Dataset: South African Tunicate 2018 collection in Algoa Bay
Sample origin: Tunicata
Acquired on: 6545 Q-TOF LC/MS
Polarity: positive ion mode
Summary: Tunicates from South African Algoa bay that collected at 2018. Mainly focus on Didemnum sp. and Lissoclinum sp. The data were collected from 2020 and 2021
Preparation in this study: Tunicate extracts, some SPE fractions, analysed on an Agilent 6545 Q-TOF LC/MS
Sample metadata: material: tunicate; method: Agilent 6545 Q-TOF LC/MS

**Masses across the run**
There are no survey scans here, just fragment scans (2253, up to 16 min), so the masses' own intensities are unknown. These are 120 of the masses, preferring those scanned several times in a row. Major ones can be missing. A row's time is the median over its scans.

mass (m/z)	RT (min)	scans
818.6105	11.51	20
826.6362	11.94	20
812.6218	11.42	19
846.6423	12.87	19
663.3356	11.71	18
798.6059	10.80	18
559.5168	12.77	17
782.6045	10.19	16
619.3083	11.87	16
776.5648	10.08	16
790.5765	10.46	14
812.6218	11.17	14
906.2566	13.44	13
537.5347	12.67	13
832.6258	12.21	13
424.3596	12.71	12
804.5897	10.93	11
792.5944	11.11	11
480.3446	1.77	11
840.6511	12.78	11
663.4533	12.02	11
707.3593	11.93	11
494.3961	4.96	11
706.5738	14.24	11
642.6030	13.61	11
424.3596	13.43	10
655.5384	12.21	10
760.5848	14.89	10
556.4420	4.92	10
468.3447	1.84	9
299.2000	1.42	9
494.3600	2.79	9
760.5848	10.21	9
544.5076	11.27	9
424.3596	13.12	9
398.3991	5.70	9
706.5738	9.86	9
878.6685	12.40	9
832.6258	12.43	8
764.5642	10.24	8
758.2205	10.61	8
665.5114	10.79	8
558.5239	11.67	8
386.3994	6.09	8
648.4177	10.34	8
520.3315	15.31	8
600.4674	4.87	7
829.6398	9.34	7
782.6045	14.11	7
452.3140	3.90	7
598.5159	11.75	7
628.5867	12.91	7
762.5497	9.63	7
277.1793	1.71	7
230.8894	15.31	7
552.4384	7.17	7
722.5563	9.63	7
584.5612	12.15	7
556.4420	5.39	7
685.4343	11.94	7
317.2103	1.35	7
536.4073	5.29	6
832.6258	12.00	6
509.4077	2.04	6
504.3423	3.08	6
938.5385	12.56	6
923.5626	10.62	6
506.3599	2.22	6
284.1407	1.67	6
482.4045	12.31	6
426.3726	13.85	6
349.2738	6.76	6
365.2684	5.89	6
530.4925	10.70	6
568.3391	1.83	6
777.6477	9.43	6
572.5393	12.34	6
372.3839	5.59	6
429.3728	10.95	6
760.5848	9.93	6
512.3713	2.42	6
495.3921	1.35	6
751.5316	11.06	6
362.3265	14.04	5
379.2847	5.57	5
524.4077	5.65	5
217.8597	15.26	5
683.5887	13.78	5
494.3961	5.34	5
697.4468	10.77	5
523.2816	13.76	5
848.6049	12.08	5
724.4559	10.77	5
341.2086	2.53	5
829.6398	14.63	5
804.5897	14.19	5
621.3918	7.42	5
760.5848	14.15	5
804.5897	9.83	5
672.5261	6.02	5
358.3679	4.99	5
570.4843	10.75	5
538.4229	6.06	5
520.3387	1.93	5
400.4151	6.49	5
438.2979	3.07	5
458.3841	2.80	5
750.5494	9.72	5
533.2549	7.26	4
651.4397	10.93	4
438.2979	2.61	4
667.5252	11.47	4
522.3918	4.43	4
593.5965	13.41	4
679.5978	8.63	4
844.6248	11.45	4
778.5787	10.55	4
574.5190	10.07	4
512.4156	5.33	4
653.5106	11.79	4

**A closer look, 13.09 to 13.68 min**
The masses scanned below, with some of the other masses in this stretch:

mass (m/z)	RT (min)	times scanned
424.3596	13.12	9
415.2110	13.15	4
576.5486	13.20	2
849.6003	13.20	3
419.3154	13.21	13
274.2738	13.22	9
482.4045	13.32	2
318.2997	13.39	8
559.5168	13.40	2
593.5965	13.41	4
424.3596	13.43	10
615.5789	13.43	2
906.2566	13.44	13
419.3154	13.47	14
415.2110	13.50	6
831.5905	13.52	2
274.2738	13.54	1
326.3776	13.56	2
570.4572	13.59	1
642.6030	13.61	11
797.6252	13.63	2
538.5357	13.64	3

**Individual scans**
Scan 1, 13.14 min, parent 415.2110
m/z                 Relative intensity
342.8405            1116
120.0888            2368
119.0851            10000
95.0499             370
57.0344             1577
Ion formula C24H31O6+; adduct and structure open.
Structure candidates, most likely first: 0.07 Dimethyldibenzylidene sorbitol, Cc1ccc(C2OC3COC(c4ccc(C)c(C)c4)OC3C(C(O)CO)O2)cc1C as [M+H]+; 0.04 Schizandrin, COc1cc2c(c(OC)c1OC)-c1c(cc(OC)c(OC)c1OC)CC(C)(O)C(C)C2 as [M+H-H2O]+; 0.04 CCc1ccc(C2OC3COC(c4ccc(CC)cc4)OC3C(C(O)CO)O2)cc1 as [M+H]+; 0.85 not listed
Peak assignments: 119.0851 C9H11+

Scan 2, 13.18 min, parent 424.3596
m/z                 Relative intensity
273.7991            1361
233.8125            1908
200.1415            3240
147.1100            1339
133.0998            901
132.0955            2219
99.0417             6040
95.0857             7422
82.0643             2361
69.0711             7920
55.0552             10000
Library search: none. Formula: undetermined. Low-mass fragments fit 95.0857 C7H11+, 82.0643 C5H8N+.

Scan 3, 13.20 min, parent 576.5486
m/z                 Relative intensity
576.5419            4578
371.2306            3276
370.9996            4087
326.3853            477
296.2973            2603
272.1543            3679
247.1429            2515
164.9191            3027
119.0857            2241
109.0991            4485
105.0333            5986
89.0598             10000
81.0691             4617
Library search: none. Formula: undetermined. Low-mass fragments fit 119.0857 C9H11+, 89.0598 C4H9O2+, 81.0691 C6H9+. Possible markers: 89.0598 (polyethylene glycol unit).

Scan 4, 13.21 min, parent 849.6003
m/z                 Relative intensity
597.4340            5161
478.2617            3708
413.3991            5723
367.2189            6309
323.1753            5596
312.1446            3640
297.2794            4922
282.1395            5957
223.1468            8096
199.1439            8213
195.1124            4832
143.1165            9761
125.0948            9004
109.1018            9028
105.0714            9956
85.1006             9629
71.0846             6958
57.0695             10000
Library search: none. Formula: undetermined. Low-mass fragments fit 85.1006 C6H13+, 71.0846 C5H11+, 57.0695 C4H9+.

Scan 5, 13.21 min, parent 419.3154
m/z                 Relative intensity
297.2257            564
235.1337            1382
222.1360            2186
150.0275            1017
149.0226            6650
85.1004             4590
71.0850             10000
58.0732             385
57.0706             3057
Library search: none. Formula: undetermined. Low-mass fragments fit 85.1004 C6H13+, 71.0850 C5H11+, 57.0706 C4H9+.

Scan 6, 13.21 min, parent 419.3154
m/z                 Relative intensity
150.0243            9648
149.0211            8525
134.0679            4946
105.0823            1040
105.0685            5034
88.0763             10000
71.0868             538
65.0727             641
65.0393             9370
Tentative composition C26H43O4+. Much of the strong signal is not assigned to this ion.

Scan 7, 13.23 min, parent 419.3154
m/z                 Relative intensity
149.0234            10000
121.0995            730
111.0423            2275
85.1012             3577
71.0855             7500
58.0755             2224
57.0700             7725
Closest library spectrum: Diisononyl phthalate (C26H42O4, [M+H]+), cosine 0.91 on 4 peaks; too weak to name it. Ranked ion formulas (unconfirmed): C26H43O4+ 0.81. The first would be C26H42O4 as [M+H]+. Assuming C26H43O4+: assigned product ions: 149.0234 C8H5O3+, 85.1012 C6H13+, 71.0855 C5H11+, 57.0700 C4H9+.

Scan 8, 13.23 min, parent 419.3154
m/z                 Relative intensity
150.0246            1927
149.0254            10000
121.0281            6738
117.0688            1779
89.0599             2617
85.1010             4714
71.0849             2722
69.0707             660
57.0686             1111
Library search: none. Formula: undetermined. Low-mass fragments fit 117.0688 C9H9+, 89.0599 C4H9O2+, 85.1010 C6H13+, 71.0849 C5H11+. Possible markers: 89.0599 (polyethylene glycol unit).

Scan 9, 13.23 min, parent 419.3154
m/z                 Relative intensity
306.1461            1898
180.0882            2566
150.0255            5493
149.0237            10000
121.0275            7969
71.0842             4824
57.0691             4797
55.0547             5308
Ion C26H43O4+, likely [M+H]+ of C26H42O4; structure open. Likely class: Benzene and substituted derivatives.
Peak assignments: 55.0547 C4H7+; 57.0691 C4H9+; 121.0275 C7H5O2+; 149.0237 C8H5O3+

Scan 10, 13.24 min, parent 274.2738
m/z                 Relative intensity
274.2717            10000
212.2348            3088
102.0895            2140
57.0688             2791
Ion formula C16H36NO2+; adduct and structure open.

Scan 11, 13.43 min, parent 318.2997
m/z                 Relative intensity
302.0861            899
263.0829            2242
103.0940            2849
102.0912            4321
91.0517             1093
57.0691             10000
Ion formula C18H40NO3+; adduct and structure open.
Structure candidates for C18H36O3 [M+NH4]+, most likely first: 0.20 2-hydroxyoctadecanoate, CCCCCCCCCCCCCCCCC(O)C(=O)O; 0.80 not listed
Peak assignments: 57.0691 C4H9+; 102.0912 C5H12NO+

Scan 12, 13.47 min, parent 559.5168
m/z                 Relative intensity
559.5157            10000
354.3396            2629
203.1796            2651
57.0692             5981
Ion C34H68N2NaO2+, likely [M+Na]+ of C34H68N2O2; structure open. This ion alone may not settle the call.
Peak assignments: 57.0692 C4H9+; 203.1796 C15H23+; 559.5157 C34H68N2NaO2+ precursor

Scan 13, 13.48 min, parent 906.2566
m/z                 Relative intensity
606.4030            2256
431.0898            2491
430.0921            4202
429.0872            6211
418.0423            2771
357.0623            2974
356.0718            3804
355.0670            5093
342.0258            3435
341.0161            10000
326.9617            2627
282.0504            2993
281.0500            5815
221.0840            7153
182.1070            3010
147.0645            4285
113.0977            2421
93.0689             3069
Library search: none. Formula: undetermined. Low-mass fragments fit 93.0689 C7H9+.

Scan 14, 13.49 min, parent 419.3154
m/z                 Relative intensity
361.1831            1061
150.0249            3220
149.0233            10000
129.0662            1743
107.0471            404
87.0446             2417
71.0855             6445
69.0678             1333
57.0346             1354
Ion C26H43O4+, likely [M+H]+ of C26H42O4; structure open. Likely class: Benzene and substituted derivatives.
Peak assignments: 71.0855 C5H11+; 87.0446 C4H7O2+; 149.0233 C8H5O3+

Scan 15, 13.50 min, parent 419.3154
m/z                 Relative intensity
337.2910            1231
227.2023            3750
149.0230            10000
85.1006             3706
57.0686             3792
Ion C26H43O4+, likely [M+H]+ of C26H42O4; structure open. Likely class: Benzene and substituted derivatives. A better scan would help confirm this.
Structure candidates for C26H42O4 [M+H]+, most likely first: 0.23 Diisononyl phthalate, CC(C)CCCCCCOC(=O)c1ccccc1C(=O)OCCCCCCC(C)C; 0.08 Bis(3,5,5-trimethylhexyl) phthalate, CC(CCOC(=O)c1ccccc1C(=O)OCCC(C)CC(C)(C)C)CC(C)(C)C; 0.08 CC(C)CCCCCCCCOC(=O)c1ccccc1C(=O)OCCCCC(C)C; 0.06 CC(C)CCCCCCCOC(=O)c1ccccc1C(=O)OCCCCCC(C)C; 0.05 Octyl decyl phthalate, CCCCCCCCCCOC(=O)c1ccccc1C(=O)OCCCCCCCC; 0.50 not listed
Peak assignments: 85.1006 C6H13+; 149.0230 C8H5O3+

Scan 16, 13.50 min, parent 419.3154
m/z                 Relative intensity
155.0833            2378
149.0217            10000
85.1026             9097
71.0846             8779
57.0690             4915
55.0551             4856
Ion formula C26H43O4+; adduct and structure open. A better scan would help confirm this.

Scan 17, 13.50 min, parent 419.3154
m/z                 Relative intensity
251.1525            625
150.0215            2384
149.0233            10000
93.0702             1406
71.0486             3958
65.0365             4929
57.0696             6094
Ion C26H43O4+, likely [M+H]+ of C26H42O4; structure open. Likely class: Benzene and substituted derivatives.
Structure candidates for C26H42O4 [M+H]+, most likely first: 0.25 Diisononyl phthalate, CC(C)CCCCCCOC(=O)c1ccccc1C(=O)OCCCCCCC(C)C; 0.09 Bis(3,5,5-trimethylhexyl) phthalate, CC(CCOC(=O)c1ccccc1C(=O)OCCC(C)CC(C)(C)C)CC(C)(C)C; 0.09 CC(C)CCCCCCCCOC(=O)c1ccccc1C(=O)OCCCCC(C)C; 0.07 CC(C)CCCCCCCOC(=O)c1ccccc1C(=O)OCCCCCC(C)C; 0.05 Octyl decyl phthalate, CCCCCCCCCCOC(=O)c1ccccc1C(=O)OCCCCCCCC; 0.45 not listed
Peak assignments: 57.0696 C4H9+; 71.0486 C4H7O+; 93.0702 C7H9+; 149.0233 C8H5O3+

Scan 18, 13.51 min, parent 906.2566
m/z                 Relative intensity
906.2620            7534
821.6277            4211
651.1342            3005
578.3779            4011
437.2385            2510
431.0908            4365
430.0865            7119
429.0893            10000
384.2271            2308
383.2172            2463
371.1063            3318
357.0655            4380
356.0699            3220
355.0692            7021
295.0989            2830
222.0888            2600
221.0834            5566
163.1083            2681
Reads as siloxane background ion. A better scan would help confirm this.

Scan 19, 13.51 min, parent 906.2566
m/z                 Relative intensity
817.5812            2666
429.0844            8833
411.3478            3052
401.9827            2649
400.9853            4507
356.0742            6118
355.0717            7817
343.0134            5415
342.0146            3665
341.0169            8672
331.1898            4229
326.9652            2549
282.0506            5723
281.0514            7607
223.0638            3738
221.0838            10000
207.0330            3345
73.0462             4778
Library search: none. Formula: undetermined.

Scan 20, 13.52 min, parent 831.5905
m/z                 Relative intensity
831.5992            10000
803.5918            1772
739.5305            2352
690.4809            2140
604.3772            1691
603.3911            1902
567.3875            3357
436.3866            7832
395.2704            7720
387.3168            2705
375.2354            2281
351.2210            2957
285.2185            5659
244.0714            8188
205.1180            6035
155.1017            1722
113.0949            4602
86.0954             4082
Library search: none. Formula: undetermined. Precursor loses CO to 803.5918. Low-mass fragments fit 86.0954 C5H12N+. Possible markers: 86.0954 (leucine or isoleucine immonium).

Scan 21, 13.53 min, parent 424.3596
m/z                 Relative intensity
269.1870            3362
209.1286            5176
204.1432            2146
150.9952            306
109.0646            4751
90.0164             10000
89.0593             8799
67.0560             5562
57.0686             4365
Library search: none. Formula: undetermined. Low-mass fragments fit 109.0646 C7H9O+, 89.0593 C4H9O2+. Possible markers: 89.0593 (polyethylene glycol unit).

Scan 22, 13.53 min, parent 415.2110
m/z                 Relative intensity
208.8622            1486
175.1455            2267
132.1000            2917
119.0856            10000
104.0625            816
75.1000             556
Tentatively Schizandrin, COc1cc2c(c(OC)c1OC)-c1c(cc(OC)c(OC)c1OC)CC(C)(O)C(C)C2 (C24H32O7, [M+H-H2O]+).
Structure candidates for C24H32O7 [M+H-H2O]+, most likely first: 0.52 Schizandrin, COc1cc2c(c(OC)c1OC)-c1c(cc(OC)c(OC)c1OC)CC(C)(O)C(C)C2; 0.48 not listed
Peak assignments: 119.0856 C9H11+

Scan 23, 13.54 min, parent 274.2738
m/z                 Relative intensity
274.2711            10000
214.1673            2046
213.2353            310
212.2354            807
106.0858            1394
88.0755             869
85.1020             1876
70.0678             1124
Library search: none. Formula: undetermined. Low-mass fragments fit 106.0858 C4H12NO2+, 88.0755 C4H10NO+.

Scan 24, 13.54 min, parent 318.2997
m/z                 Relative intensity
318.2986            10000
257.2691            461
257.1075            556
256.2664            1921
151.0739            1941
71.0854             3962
Ion formula C18H40NO3+; adduct and structure open.

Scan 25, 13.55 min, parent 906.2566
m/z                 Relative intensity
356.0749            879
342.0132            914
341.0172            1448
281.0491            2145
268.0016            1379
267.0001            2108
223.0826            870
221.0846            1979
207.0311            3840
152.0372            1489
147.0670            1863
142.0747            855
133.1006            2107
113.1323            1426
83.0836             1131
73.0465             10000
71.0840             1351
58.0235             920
Reads as siloxane background ion.

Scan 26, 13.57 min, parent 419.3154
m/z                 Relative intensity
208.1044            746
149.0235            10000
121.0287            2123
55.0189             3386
[M+H]+ of C26H42O4; probably Diisononyl phthalate, CC(C)CCCCCCOC(=O)c1ccccc1C(=O)OCCCCCCC(C)C or a near isomer. Likely class: Benzene and substituted derivatives.
Structure candidates for C26H42O4 [M+H]+, most likely first: 0.37 Diisononyl phthalate, CC(C)CCCCCCOC(=O)c1ccccc1C(=O)OCCCCCCC(C)C; 0.07 Dinonyl phthalate, CCCCCCCCCOC(=O)c1ccccc1C(=O)OCCCCCCCCC; 0.06 Octyl decyl phthalate, CCCCCCCCCCOC(=O)c1ccccc1C(=O)OCCCCCCCC; 0.04 2-O-(5-methylhexyl) 1-O-undecyl benzene-1,2-dicarboxylate, CCCCCCCCCCCOC(=O)c1ccccc1C(=O)OCCCCC(C)C; 0.46 not listed
Peak assignments: 121.0287 C7H5O2+; 149.0235 C8H5O3+

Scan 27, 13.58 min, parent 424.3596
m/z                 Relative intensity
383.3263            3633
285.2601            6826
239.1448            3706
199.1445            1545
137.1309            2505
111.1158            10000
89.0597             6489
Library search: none. Formula: undetermined. Low-mass fragments fit 111.1158 C8H15+, 89.0597 C4H9O2+. Possible markers: 89.0597 (polyethylene glycol unit).

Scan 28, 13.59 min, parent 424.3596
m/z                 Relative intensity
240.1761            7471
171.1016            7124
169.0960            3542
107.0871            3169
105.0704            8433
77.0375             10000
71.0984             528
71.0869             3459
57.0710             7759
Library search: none. Formula: undetermined. Low-mass fragments fit 171.1016 C9H15O3+, 105.0704 C8H9+, 77.0375 C6H5+.

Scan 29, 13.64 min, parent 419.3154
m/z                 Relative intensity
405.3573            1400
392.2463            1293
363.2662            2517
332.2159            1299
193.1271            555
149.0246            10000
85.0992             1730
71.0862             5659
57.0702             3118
Ion formula C26H43O4+; adduct and structure open. A better scan would help confirm this.

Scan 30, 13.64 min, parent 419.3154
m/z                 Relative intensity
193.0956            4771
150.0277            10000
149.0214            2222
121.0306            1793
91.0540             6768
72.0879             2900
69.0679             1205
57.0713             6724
Tentative composition C26H43O4+. Much of the strong signal is not assigned to this ion.

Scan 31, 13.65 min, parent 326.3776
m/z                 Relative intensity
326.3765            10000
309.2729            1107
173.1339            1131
Tentative composition C22H48N+. A better scan would help confirm this.

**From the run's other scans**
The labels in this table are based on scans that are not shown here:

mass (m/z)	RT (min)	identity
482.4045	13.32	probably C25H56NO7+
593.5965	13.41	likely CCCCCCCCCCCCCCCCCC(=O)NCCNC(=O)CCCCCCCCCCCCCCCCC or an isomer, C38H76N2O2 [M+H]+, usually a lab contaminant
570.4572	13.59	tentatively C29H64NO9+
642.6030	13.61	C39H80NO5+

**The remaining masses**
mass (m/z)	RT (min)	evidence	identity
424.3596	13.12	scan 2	unknown
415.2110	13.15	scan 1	C24H31O6+
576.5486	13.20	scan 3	unknown
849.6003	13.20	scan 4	unknown
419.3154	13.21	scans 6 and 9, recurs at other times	probably C26H42O4 [M+H]+ (perhaps background, or a peak's tail)
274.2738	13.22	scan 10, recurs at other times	probably C16H36NO2+ (perhaps background, or a peak's tail)
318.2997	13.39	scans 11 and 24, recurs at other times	C18H40NO3+ (perhaps background, or a peak's tail)
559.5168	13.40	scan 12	probably C34H68N2O2 [M+Na]+
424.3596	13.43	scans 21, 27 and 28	unknown
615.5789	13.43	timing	probably [M+Na]+ of the molecule that gives 593.5965 (C38H76N2O2), usually a lab contaminant
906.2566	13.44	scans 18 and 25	probably a siloxane background ion
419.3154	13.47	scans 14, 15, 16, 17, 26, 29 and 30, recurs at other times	likely Diisononyl phthalate or an isomer, C26H42O4 [M+H]+, usually a lab contaminant (perhaps background, or a peak's tail)
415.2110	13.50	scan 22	tentatively Schizandrin, C24H32O7 [M+H-H2O]+
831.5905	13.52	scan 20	unknown
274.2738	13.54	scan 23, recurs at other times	unknown (perhaps background, or a peak's tail)
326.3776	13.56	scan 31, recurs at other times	tentatively C22H48N+ (perhaps background, or a peak's tail)
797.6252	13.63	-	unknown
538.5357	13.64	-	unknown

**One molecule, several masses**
- At 13.41 min, 2 masses probably come from one molecule, likely CCCCCCCCCCCCCCCCCC(=O)NCCNC(=O)CCCCCCCCCCCCCCCCC or an isomer (C38H76N2O2), usually a lab contaminant: 593.5965 [M+H]+ and 615.5789 [M+Na]+.